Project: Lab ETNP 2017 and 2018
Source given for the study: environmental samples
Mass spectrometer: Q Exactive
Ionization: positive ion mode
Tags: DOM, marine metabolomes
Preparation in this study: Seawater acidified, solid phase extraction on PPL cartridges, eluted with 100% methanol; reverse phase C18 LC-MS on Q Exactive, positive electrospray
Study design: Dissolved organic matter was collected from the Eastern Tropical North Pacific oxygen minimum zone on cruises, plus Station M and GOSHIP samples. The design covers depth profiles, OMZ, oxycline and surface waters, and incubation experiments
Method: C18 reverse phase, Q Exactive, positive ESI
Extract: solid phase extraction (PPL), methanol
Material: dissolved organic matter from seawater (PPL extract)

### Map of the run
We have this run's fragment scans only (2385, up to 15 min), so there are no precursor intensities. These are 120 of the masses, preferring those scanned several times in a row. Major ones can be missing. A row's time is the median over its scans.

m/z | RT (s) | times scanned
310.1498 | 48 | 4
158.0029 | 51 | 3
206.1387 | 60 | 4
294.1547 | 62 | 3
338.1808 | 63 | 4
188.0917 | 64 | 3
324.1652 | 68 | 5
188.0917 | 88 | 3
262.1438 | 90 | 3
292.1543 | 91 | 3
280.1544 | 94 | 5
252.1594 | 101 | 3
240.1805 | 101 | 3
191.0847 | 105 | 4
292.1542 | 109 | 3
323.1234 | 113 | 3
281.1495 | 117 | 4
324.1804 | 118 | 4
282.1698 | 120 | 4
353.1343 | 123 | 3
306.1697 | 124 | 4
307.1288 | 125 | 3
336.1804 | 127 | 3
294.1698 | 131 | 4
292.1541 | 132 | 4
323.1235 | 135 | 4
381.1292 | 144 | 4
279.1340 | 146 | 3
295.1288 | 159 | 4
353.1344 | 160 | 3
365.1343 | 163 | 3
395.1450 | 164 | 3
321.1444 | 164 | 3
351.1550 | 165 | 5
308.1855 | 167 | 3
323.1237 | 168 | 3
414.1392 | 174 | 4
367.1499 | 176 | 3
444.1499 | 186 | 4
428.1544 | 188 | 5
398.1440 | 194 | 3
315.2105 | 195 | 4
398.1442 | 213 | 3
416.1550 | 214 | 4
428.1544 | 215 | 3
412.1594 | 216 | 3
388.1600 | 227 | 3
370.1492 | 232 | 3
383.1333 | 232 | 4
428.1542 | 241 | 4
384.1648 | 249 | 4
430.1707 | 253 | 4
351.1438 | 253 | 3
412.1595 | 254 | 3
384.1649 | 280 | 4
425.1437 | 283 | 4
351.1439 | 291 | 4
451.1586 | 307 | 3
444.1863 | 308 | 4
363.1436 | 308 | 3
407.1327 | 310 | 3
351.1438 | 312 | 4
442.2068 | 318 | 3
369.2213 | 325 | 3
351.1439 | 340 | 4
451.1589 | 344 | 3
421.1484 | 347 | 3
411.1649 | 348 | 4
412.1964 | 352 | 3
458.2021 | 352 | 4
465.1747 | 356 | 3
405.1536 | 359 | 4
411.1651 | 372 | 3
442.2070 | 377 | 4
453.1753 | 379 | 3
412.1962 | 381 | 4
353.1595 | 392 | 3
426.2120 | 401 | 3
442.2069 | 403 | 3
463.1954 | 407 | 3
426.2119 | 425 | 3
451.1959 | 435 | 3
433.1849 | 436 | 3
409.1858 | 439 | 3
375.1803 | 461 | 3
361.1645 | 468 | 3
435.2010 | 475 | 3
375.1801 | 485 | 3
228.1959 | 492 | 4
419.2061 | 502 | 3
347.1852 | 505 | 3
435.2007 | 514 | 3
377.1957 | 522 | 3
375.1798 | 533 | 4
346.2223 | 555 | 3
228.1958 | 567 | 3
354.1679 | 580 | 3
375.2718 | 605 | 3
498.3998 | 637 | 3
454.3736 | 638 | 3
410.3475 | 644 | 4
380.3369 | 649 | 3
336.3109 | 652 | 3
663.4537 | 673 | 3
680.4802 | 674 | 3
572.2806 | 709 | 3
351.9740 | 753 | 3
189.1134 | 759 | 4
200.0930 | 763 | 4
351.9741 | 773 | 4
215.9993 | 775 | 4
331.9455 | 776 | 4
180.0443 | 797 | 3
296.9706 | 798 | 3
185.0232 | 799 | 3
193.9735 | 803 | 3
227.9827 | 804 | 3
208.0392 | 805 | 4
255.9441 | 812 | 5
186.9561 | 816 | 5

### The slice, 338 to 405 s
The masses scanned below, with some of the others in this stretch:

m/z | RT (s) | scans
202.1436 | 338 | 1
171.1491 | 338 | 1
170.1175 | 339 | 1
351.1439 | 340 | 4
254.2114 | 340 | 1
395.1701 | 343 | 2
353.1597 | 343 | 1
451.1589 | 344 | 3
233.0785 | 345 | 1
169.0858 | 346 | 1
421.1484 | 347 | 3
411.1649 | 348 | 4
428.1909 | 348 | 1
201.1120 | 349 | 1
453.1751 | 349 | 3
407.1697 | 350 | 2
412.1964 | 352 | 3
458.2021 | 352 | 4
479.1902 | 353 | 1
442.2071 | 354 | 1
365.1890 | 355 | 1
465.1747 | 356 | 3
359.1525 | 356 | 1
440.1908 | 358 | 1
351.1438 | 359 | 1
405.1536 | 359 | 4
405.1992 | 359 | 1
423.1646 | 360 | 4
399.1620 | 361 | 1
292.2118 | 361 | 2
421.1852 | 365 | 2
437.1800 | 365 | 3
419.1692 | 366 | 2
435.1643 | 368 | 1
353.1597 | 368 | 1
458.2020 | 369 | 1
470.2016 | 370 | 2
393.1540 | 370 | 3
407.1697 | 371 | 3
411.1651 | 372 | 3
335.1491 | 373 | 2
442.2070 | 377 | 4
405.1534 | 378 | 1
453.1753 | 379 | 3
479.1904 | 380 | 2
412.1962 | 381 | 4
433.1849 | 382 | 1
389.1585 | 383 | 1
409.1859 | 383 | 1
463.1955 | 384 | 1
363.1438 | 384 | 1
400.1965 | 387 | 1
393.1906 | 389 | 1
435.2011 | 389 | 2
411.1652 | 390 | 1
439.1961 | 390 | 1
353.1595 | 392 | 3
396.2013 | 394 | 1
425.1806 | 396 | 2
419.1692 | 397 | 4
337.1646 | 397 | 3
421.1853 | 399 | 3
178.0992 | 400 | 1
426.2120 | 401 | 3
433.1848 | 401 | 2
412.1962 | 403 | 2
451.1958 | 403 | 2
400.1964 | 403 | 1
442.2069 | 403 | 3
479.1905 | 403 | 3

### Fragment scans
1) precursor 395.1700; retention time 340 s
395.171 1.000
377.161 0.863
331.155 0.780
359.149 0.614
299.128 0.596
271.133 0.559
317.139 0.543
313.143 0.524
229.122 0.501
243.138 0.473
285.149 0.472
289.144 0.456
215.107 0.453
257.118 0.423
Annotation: Ion C20H27O8+, likely [M+H]+ of C20H26O8; structure open. Estimated probability 0.97.
Assigned peaks:
m/z 215.107 C14H15O2+
m/z 229.122 C15H17O2+
m/z 243.138 C16H19O2+
m/z 257.118 C16H17O3+
m/z 271.133 C17H19O3+
m/z 285.149 C18H21O3+
m/z 289.144 C17H21O4+
m/z 299.128 C18H19O4+
m/z 313.143 C19H21O4+
m/z 317.139 C18H21O5+ loss of C2H6O3
m/z 331.155 C19H23O5+ loss of CH2O2 + H2O
m/z 359.149 C20H23O6+ loss of 2 H2O
m/z 395.171 precursor

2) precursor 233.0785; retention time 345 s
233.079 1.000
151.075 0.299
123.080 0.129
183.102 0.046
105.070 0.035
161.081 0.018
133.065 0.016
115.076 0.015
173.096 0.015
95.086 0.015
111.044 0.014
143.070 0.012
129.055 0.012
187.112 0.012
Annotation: Best ion formula, uncertain: C11H14NaO4+. Estimated probability 0.50.
Assigned peaks:
m/z 95.086 C7H11+
m/z 105.070 C8H9+
m/z 111.044 C6H7O2+
m/z 115.076 C6H11O2+
m/z 123.080 C8H11O+
m/z 129.055 C6H9O3+
m/z 133.065 C9H9O+
m/z 143.070 C7H11O3+ loss of C4H3NaO
m/z 151.075 C9H11O2+ loss of C2H3NaO2
m/z 161.081 C7H13O4+ loss of C4HNa
m/z 233.079 precursor

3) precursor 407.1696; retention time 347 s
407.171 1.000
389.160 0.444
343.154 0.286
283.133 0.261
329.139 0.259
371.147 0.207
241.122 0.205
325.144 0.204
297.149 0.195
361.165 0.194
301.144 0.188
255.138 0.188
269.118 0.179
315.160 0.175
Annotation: Ion C21H27O8+, likely [M+H]+ of C21H26O8; structure open. Estimated probability 0.93.
Assigned peaks:
m/z 241.122 C16H17O2+
m/z 255.138 C17H19O2+
m/z 269.118 C17H17O3+
m/z 283.133 C18H19O3+
m/z 297.149 C19H21O3+
m/z 301.144 C18H21O4+
m/z 315.160 C19H23O4+ loss of C2H4O4
m/z 325.144 C20H21O4+
m/z 329.139 C19H21O5+ loss of C2H6O3
m/z 343.154 C20H23O5+ loss of CH2O2 + H2O
m/z 361.165 C20H25O6+ loss of CH2O2
m/z 389.160 C21H25O7+ loss of H2O
m/z 407.171 precursor

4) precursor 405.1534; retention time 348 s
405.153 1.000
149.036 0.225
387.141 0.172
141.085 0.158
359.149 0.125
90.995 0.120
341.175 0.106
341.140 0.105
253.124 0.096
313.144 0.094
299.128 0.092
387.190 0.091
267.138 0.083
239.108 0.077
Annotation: Likely calcium adduct ion: CaC15H29N2O8+. Estimated probability 0.66.

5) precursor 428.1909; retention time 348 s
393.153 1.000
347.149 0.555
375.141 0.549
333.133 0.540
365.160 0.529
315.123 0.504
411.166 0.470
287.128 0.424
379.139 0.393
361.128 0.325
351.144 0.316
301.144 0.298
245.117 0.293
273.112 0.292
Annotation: Ion C20H30NO9+, likely [M+NH4]+ of C20H26O9; structure open. Estimated probability 0.96.
Assigned peaks:
m/z 245.117 C15H17O3+
m/z 287.128 C17H19O4+
m/z 301.144 C18H21O4+
m/z 315.123 C18H19O5+
m/z 333.133 C18H21O6+
m/z 347.149 C19H23O6+
m/z 351.144 C18H23O7+ loss of C2H7NO2
m/z 361.128 C19H21O7+
m/z 365.160 C19H25O7+ loss of CH5NO2
m/z 379.139 C19H23O8+
m/z 411.166 C20H27O9+ loss of NH3

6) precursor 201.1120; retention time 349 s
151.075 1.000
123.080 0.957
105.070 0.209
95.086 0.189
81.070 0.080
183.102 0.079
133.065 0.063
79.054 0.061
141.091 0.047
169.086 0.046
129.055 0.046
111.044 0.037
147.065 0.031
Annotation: Ion formula C10H17O4+; adduct and structure open. Estimated probability 1.00.
Assigned peaks:
m/z 79.054 C6H7+
m/z 81.070 C6H9+
m/z 95.086 C7H11+
m/z 105.070 C8H9+
m/z 123.080 C8H11O+ loss of C2H6O3
m/z 129.055 C6H9O3+ loss of C4H8O
m/z 133.065 C9H9O+
m/z 141.091 C8H13O2+ loss of C2H4O2
m/z 151.075 C9H11O2+
m/z 169.086 C9H13O3+ loss of CH4O
m/z 183.102 C10H15O3+ loss of H2O

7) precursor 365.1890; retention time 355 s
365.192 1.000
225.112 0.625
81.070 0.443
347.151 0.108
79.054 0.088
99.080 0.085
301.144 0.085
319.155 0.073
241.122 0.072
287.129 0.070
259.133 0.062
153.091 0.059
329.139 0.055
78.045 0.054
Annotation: Likely calcium adduct ion: CaC13H33N4O3S+. Estimated probability 0.63.

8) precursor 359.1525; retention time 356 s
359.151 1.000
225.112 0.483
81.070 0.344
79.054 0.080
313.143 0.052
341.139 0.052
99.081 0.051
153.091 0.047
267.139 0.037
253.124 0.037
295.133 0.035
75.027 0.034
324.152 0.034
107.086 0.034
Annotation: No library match. Candidate ion formulas, none certain: C17H27O6S+ 0.17. Small ions: 107.086 C8H11+, 99.081 C6H11O+, 81.070 C6H9+, 79.054 C6H7+.

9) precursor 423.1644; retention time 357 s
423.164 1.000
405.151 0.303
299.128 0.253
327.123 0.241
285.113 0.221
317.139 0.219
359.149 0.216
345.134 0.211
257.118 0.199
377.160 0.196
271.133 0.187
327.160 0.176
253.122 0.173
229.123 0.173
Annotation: Ion C21H27O9+, likely [M+H]+ of C21H26O9; structure open. Estimated probability 0.87.
Assigned peaks:
m/z 229.123 C15H17O2+
m/z 253.122 C17H17O2+
m/z 257.118 C16H17O3+
m/z 271.133 C17H19O3+
m/z 285.113 C17H17O4+
m/z 299.128 C18H19O4+
m/z 317.139 C18H21O5+
m/z 327.123 C19H19O5+
m/z 327.160 C20H23O4+ loss of CH4O5
m/z 345.134 C19H21O6+ loss of C2H6O3
m/z 359.149 C20H23O6+ loss of CH2O2 + H2O
m/z 377.160 C20H25O7+ loss of CH2O2
m/z 423.164 precursor

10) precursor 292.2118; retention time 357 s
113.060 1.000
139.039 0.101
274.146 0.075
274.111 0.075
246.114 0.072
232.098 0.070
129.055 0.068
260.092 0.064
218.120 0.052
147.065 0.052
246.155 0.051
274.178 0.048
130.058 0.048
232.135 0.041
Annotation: Ion C14H30NO5+, likely [M+NH4]+ of C14H26O5; structure open. Estimated probability 0.90.
Assigned peaks:
m/z 113.060 C6H9O2+
m/z 129.055 C6H9O3+
m/z 139.039 C7H7O3+
m/z 147.065 C6H11O4+

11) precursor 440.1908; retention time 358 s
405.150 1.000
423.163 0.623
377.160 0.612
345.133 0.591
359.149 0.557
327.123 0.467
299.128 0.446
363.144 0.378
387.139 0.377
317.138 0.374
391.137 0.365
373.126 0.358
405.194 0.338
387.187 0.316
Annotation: Ion C21H30NO9+, likely [M+NH4]+ of C21H26O9; structure open. Estimated probability 0.96.
Assigned peaks:
m/z 299.128 C18H19O4+
m/z 317.138 C18H21O5+
m/z 327.123 C19H19O5+
m/z 345.133 C19H21O6+
m/z 359.149 C20H23O6+
m/z 363.144 C19H23O7+ loss of C2H7NO2
m/z 377.160 C20H25O7+ loss of CH5NO2

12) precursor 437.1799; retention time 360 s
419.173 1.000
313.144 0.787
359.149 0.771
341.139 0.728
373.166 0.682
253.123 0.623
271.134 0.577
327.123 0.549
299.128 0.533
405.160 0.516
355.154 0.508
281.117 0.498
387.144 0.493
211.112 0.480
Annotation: Ion C22H29O9+, likely [M+H]+ of C22H28O9; structure open. Estimated probability 0.94.
Assigned peaks:
m/z 211.112 C15H15O+
m/z 253.123 C17H17O2+
m/z 271.134 C17H19O3+
m/z 299.128 C18H19O4+
m/z 313.144 C19H21O4+
m/z 327.123 C19H19O5+
m/z 341.139 C20H21O5+
m/z 355.154 C21H23O5+
m/z 359.149 C20H23O6+ loss of C2H6O3
m/z 373.166 C21H25O6+ loss of CH2O2 + H2O
m/z 387.144 C21H23O7+

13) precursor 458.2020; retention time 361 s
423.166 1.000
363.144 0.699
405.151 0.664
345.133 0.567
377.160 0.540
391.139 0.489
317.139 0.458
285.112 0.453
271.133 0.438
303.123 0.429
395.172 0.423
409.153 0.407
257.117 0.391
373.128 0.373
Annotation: Ion C21H32NO10+, likely [M+NH4]+ of C21H28O10; structure open. Estimated probability 0.96.
Assigned peaks:
m/z 317.139 C18H21O5+
m/z 345.133 C19H21O6+
m/z 363.144 C19H23O7+
m/z 373.128 C20H21O7+
m/z 377.160 C20H25O7+
m/z 391.139 C20H23O8+
m/z 423.166 C21H27O9+ loss of H2O + NH3

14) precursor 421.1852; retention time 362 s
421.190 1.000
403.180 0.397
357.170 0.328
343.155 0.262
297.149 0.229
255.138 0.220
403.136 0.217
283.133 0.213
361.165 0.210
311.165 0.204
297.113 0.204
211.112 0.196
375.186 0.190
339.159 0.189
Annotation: Ion C22H29O8+, likely [M+H]+ of C22H28O8; structure open. Estimated probability 0.89.
Assigned peaks:
m/z 211.112 C15H15O+
m/z 255.138 C17H19O2+
m/z 283.133 C18H19O3+
m/z 297.149 C19H21O3+
m/z 311.165 C20H23O3+
m/z 339.159 C21H23O4+
m/z 357.170 C21H25O5+ loss of CH2O2 + H2O
m/z 361.165 C20H25O6+ loss of C2H4O2
m/z 421.190 precursor

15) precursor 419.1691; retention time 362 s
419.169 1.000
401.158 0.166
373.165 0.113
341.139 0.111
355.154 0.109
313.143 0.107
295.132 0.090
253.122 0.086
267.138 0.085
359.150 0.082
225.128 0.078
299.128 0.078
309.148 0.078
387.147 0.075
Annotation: Reads as metal adduct ion. Estimated probability 0.69.

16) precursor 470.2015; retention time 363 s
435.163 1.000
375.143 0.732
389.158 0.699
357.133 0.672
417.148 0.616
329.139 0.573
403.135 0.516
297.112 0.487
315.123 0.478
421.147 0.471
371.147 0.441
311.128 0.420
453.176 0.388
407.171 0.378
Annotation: Ion C22H32NO10+, likely [M+NH4]+ of C22H28O10; structure open. Estimated probability 0.97.
Assigned peaks:
m/z 311.128 C19H19O4+
m/z 329.139 C19H21O5+
m/z 357.133 C20H21O6+
m/z 375.143 C20H23O7+
m/z 407.171 C21H27O8+ loss of CH5NO2
m/z 453.176 C22H29O10+ loss of NH3

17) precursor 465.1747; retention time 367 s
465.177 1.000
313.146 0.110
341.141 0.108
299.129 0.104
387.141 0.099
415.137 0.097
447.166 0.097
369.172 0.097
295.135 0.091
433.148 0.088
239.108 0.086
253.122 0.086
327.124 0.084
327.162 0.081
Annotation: Best ion formula, uncertain: C23H29O10+. A better scan would help confirm this.

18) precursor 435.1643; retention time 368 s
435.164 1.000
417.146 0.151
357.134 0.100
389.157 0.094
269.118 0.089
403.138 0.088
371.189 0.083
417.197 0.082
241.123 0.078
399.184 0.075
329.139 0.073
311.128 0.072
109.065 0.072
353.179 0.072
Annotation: Comes out with scan 16, and the two masses fit one molecule, C22H28O10, as [M+NH4]+ there and [M+H-H2O]+ here. The ion is then C22H27O9+.
Assigned peaks:
m/z 109.065 C7H9O+
m/z 241.123 C16H17O2+
m/z 311.128 C19H19O4+
m/z 329.139 C19H21O5+
m/z 357.134 C20H21O6+ loss of C2H6O3
m/z 403.138 C21H23O8+ loss of CH4O
m/z 435.164 precursor

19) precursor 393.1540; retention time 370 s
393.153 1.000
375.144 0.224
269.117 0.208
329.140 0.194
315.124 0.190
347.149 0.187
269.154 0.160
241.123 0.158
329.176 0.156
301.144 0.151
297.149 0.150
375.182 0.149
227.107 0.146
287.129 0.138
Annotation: Ion C20H25O8+, likely [M+H]+ of C20H24O8; structure open. Estimated probability 0.89.
Assigned peaks:
m/z 227.107 C15H15O2+
m/z 241.123 C16H17O2+
m/z 269.117 C17H17O3+
m/z 269.154 C18H21O2+
m/z 287.129 C17H19O4+
m/z 297.149 C19H21O3+ loss of CH4O5
m/z 301.144 C18H21O4+ loss of C2H4O4
m/z 315.124 C18H19O5+ loss of C2H6O3
m/z 347.149 C19H23O6+ loss of CH2O2
m/z 375.144 C20H23O7+ loss of H2O
m/z 393.153 precursor

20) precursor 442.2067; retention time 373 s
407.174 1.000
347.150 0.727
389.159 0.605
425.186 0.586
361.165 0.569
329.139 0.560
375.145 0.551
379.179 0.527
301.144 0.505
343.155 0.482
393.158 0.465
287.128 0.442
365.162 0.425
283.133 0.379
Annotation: Ion C21H32NO9+, likely [M+NH4]+ of C21H28O9; structure open. Estimated probability 0.96.
Assigned peaks:
m/z 283.133 C18H19O3+
m/z 301.144 C18H21O4+
m/z 329.139 C19H21O5+
m/z 343.155 C20H23O5+
m/z 347.150 C19H23O6+
m/z 361.165 C20H25O6+
m/z 375.145 C20H23O7+
m/z 389.159 C21H25O7+ loss of 2 H2O + NH3

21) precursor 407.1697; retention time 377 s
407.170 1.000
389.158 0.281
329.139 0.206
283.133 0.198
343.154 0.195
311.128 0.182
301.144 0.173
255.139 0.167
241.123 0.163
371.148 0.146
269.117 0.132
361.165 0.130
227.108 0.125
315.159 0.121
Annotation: Ion C21H27O8+, likely [M+H]+ of C21H26O8; structure open. Estimated probability 0.93.
Assigned peaks:
m/z 227.108 C15H15O2+
m/z 241.123 C16H17O2+
m/z 255.139 C17H19O2+
m/z 269.117 C17H17O3+
m/z 283.133 C18H19O3+
m/z 301.144 C18H21O4+
m/z 311.128 C19H19O4+
m/z 315.159 C19H23O4+ loss of C2H4O4
m/z 329.139 C19H21O5+ loss of C2H6O3
m/z 343.154 C20H23O5+ loss of CH2O2 + H2O
m/z 361.165 C20H25O6+ loss of CH2O2
m/z 407.170 precursor

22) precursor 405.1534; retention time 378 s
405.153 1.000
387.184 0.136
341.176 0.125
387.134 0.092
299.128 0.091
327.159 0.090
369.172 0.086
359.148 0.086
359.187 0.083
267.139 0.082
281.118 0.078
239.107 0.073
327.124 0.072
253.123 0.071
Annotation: Ion formula C21H25O8+; adduct and structure open. Possibly formed in the source. Estimated probability 0.95.
Assigned peaks:
m/z 239.107 C16H15O2+
m/z 253.123 C17H17O2+
m/z 281.118 C18H17O3+
m/z 299.128 C18H19O4+
m/z 327.124 C19H19O5+ loss of C2H6O3
m/z 327.159 C20H23O4+ loss of CH2O4
m/z 359.148 C20H23O6+ loss of CH2O2
m/z 405.153 precursor

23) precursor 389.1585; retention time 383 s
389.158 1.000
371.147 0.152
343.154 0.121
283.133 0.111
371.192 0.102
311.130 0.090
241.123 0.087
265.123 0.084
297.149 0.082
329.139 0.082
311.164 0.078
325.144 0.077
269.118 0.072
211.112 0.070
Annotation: Ion formula C21H25O7+; adduct and structure open. Possibly formed in the source. Estimated probability 0.94.
Assigned peaks:
m/z 211.112 C15H15O+
m/z 241.123 C16H17O2+
m/z 265.123 C18H17O2+
m/z 269.118 C17H17O3+
m/z 283.133 C18H19O3+
m/z 297.149 C19H21O3+ loss of C2H4O4
m/z 311.164 C20H23O3+ loss of CH2O4
m/z 325.144 C20H21O4+ loss of CH2O2 + H2O
m/z 329.139 C19H21O5+ loss of C2H4O2
m/z 343.154 C20H23O5+ loss of CH2O2
m/z 389.158 precursor

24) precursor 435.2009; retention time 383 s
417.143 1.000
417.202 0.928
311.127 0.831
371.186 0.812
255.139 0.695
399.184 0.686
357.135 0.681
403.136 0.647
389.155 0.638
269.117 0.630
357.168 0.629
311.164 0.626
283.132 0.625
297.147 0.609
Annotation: Ion C23H31O8+, likely [M+H]+ of C23H30O8; structure open. A better scan would help confirm this. Estimated probability 0.78.
Assigned peaks:
m/z 255.139 C17H19O2+
m/z 269.117 C17H17O3+
m/z 283.132 C18H19O3+
m/z 311.164 C20H23O3+
m/z 371.186 C22H27O5+ loss of CH2O2 + H2O

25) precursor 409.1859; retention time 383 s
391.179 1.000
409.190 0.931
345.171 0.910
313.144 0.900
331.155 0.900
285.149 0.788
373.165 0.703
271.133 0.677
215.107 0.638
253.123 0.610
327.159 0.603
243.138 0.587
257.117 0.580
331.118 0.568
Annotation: Ion C21H29O8+, likely [M+H]+ of C21H28O8; structure open. Estimated probability 0.94.
Assigned peaks:
m/z 215.107 C14H15O2+
m/z 243.138 C16H19O2+
m/z 257.117 C16H17O3+
m/z 271.133 C17H19O3+
m/z 285.149 C18H21O3+
m/z 313.144 C19H21O4+
m/z 327.159 C20H23O4+
m/z 331.118 C18H19O6+
m/z 331.155 C19H23O5+ loss of C2H6O3
m/z 345.171 C20H25O5+ loss of CH2O2 + H2O
m/z 373.165 C21H25O6+ loss of 2 H2O
m/z 409.190 precursor

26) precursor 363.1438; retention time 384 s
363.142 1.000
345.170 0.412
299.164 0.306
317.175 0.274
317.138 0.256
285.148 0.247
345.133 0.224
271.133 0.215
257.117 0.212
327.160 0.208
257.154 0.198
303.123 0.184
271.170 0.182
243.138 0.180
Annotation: Ion C19H23O7+, likely [M+H]+ of C19H22O7; structure open. Estimated probability 0.88.
Assigned peaks:
m/z 243.138 C16H19O2+
m/z 257.117 C16H17O3+
m/z 257.154 C17H21O2+
m/z 271.133 C17H19O3+ loss of C2H4O4
m/z 285.148 C18H21O3+ loss of CH2O4
m/z 303.123 C17H19O5+ loss of C2H4O2
m/z 317.138 C18H21O5+ loss of CH2O2
m/z 345.133 C19H21O6+ loss of H2O
m/z 363.142 precursor

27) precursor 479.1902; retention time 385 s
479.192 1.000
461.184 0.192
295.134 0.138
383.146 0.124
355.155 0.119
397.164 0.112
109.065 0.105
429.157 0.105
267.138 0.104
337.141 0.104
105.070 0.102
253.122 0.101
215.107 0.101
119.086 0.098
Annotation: Ion C24H31O10+, likely [M+H]+ of C24H30O10; structure open. A better scan would help confirm this. Estimated probability 0.79.
Assigned peaks:
m/z 105.070 C8H9+
m/z 109.065 C7H9O+
m/z 119.086 C9H11+
m/z 215.107 C14H15O2+
m/z 253.122 C17H17O2+
m/z 267.138 C18H19O2+
m/z 355.155 C21H23O5+
m/z 397.164 C23H25O6+
m/z 479.192 precursor

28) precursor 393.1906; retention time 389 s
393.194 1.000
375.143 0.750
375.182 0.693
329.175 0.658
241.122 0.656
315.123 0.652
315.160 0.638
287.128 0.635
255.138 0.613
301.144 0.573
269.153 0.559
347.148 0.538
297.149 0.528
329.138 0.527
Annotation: Ion C21H29O7+, likely [M+H]+ of C21H28O7; structure open. Estimated probability 0.90.
Assigned peaks:
m/z 241.122 C16H17O2+
m/z 255.138 C17H19O2+
m/z 269.153 C18H21O2+
m/z 287.128 C17H19O4+
m/z 297.149 C19H21O3+
m/z 301.144 C18H21O4+ loss of C3H8O3
m/z 315.123 C18H19O5+
m/z 315.160 C19H23O4+ loss of C2H6O3
m/z 329.138 C19H21O5+
m/z 329.175 C20H25O4+ loss of CH2O2 + H2O
m/z 347.148 C19H23O6+ loss of C2H6O
m/z 393.194 precursor

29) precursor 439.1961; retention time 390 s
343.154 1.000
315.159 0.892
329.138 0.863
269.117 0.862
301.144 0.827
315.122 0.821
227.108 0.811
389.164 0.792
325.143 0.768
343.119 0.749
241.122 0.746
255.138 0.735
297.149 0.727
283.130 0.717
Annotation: Ion formula C22H31O9+; adduct and structure open. This ion alone may not settle the call. Estimated probability 0.97.
Assigned peaks:
m/z 227.108 C15H15O2+
m/z 241.122 C16H17O2+
m/z 255.138 C17H19O2+
m/z 297.149 C19H21O3+
m/z 301.144 C18H21O4+
m/z 315.159 C19H23O4+
m/z 325.143 C20H21O4+
m/z 329.138 C19H21O5+
m/z 343.154 C20H23O5+

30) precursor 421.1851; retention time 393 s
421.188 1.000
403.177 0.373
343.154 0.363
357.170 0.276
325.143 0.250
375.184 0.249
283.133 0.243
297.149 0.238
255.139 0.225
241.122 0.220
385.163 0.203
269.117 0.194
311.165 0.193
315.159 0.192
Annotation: Ion C22H29O8+, likely [M+H]+ of C22H28O8; structure open. Estimated probability 0.92.
Assigned peaks:
m/z 241.122 C16H17O2+
m/z 255.139 C17H19O2+
m/z 269.117 C17H17O3+
m/z 283.133 C18H19O3+
m/z 297.149 C19H21O3+
m/z 311.165 C20H23O3+
m/z 315.159 C19H23O4+
m/z 325.143 C20H21O4+
m/z 343.154 C20H23O5+ loss of C2H6O3
m/z 357.170 C21H25O5+ loss of CH2O2 + H2O
m/z 421.188 precursor

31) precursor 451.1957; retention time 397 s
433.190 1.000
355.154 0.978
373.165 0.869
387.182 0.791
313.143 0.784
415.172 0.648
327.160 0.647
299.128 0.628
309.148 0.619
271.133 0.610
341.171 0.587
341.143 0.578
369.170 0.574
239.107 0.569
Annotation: Best ion formula, uncertain: C23H31O9+. Estimated probability 0.54.
Assigned peaks:
m/z 239.107 C16H15O2+
m/z 271.133 C17H19O3+
m/z 299.128 C18H19O4+
m/z 309.148 C20H21O3+
m/z 313.143 C19H21O4+
m/z 327.160 C20H23O4+
m/z 355.154 C21H23O5+
m/z 369.170 C22H25O5+
m/z 373.165 C21H25O6+ loss of C2H6O3

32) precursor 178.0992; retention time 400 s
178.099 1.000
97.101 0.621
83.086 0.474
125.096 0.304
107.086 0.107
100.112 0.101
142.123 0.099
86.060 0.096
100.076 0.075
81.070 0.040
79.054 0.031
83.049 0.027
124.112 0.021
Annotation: [M+H]+ of C8H16ClNO; best candidate, uncertain: 8-chlorooctanamide, NC(=O)CCCCCCCCl. Estimated probability 0.64. Likely class: Fatty Acyls.
Possible structures for C8H16ClNO [M+H]+ (probability):
8-chlorooctanamide, NC(=O)CCCCCCCCl (0.64)
none of these (0.36)
Assigned peaks:
m/z 79.054 C6H7+
m/z 81.070 C6H9+
m/z 83.049 C5H7O+
m/z 83.086 C6H11+ loss of C2H6ClNO
m/z 86.060 C4H8NO+ loss of C4H9Cl
m/z 97.101 C7H13+ loss of CH4ClNO
m/z 100.076 C5H10NO+ loss of C3H7Cl
m/z 100.112 C6H14N+ loss of C2H3ClO
m/z 142.123 C8H16NO+ loss of HCl
m/z 178.099 precursor

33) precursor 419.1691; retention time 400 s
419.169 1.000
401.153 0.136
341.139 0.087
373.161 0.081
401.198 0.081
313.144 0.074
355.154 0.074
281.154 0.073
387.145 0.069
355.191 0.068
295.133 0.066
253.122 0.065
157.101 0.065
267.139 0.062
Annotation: Ion formula C22H27O8+; adduct and structure open. A better scan would help confirm this. Estimated probability 0.95.
Assigned peaks:
m/z 157.101 C12H13+
m/z 253.122 C17H17O2+
m/z 267.139 C18H19O2+
m/z 281.154 C19H21O2+
m/z 295.133 C19H19O3+
m/z 313.144 C19H21O4+
m/z 341.139 C20H21O5+ loss of C2H6O3
m/z 355.154 C21H23O5+ loss of CH2O2 + H2O
m/z 387.145 C21H23O7+ loss of CH4O
m/z 419.169 precursor

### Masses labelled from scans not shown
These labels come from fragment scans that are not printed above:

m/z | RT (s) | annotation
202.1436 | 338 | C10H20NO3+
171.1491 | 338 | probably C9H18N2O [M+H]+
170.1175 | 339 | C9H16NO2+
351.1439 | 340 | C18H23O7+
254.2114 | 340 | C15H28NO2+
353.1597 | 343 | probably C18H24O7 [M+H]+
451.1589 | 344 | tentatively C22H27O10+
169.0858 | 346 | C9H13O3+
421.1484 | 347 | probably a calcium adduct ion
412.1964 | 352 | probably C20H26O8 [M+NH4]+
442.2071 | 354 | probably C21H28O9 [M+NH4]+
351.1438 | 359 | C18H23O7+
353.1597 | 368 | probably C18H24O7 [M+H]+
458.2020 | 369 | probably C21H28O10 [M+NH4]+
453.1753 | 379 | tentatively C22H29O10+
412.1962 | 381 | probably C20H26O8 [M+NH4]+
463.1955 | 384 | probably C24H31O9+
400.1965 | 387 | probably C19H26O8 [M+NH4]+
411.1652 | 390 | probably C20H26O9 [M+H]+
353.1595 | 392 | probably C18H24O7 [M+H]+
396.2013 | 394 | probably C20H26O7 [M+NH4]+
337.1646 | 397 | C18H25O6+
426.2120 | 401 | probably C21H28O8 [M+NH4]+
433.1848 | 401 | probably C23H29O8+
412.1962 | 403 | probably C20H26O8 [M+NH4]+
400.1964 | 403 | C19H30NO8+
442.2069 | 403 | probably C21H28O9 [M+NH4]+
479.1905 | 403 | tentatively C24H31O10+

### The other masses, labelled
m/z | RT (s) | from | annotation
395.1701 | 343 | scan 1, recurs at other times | probably C20H26O8 [M+H]+ (perhaps background, or a peak's tail)
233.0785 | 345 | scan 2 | tentatively C11H14NaO4+
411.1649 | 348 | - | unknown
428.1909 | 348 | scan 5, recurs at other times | probably C20H26O9 [M+NH4]+ (perhaps background, or a peak's tail)
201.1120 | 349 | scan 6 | C10H17O4+
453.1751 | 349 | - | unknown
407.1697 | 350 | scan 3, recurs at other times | probably C21H26O8 [M+H]+ (perhaps background, or a peak's tail)
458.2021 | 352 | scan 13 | probably C21H28O10 [M+NH4]+
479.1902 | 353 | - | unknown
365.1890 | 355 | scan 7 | probably a calcium adduct ion
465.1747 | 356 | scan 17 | tentatively C23H29O10+
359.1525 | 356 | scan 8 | unknown
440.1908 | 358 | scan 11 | probably C21H26O9 [M+NH4]+
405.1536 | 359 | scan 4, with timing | probably [M+H-H2O]+ of the molecule that gives 440.1908 (C21H26O9)
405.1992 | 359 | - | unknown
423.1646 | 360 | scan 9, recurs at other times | probably C21H26O9 [M+H]+ (perhaps background, or a peak's tail)
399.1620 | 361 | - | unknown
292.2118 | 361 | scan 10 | probably C14H26O5 [M+NH4]+
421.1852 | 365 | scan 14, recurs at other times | probably C22H28O8 [M+H]+ (perhaps background, or a peak's tail)
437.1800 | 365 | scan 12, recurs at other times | probably C22H28O9 [M+H]+ (perhaps background, or a peak's tail)
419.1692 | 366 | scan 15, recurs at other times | probably a metal adduct ion (perhaps background, or a peak's tail)
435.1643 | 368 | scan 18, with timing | probably [M+H-H2O]+ of the molecule that gives 470.2016 (C22H28O10)
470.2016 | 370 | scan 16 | probably C22H28O10 [M+NH4]+
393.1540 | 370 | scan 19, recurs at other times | probably C20H24O8 [M+H]+ (perhaps background, or a peak's tail)
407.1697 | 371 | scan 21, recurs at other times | probably C21H26O8 [M+H]+ (perhaps background, or a peak's tail)
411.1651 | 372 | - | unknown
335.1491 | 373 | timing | probably [M+H-H2O]+ of the molecule that gives 353.1597 (C18H24O7)
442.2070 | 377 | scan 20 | probably C21H28O9 [M+NH4]+
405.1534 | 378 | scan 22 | probably C21H25O8+
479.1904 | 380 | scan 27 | probably C24H30O10 [M+H]+
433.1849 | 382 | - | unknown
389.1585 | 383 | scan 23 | probably C21H25O7+
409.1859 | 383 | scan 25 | probably C21H28O8 [M+H]+
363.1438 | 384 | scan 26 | probably C19H22O7 [M+H]+
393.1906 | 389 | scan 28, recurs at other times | probably C21H28O7 [M+H]+ (perhaps background, or a peak's tail)
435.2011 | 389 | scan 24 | probably C23H30O8 [M+H]+
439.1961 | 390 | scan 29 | probably C22H31O9+
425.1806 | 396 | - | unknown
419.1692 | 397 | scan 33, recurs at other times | probably C22H27O8+ (perhaps background, or a peak's tail)
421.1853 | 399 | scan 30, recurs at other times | probably C22H28O8 [M+H]+ (perhaps background, or a peak's tail)
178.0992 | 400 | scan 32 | tentatively 8-chlorooctanamide, C8H16ClNO [M+H]+
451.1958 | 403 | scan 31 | tentatively C23H31O9+

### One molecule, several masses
- At 358 s, 2 masses probably come from one molecule, C21H26O9: 440.1908 [M+NH4]+ and 405.1536 [M+H-H2O]+.
- At 368 s, 2 masses probably come from one molecule, C18H24O7: 353.1597 [M+H]+ and 335.1491 [M+H-H2O]+.
- At 370 s, 2 masses probably come from one molecule, C22H28O10: 470.2016 [M+NH4]+ and 435.1643 [M+H-H2O]+.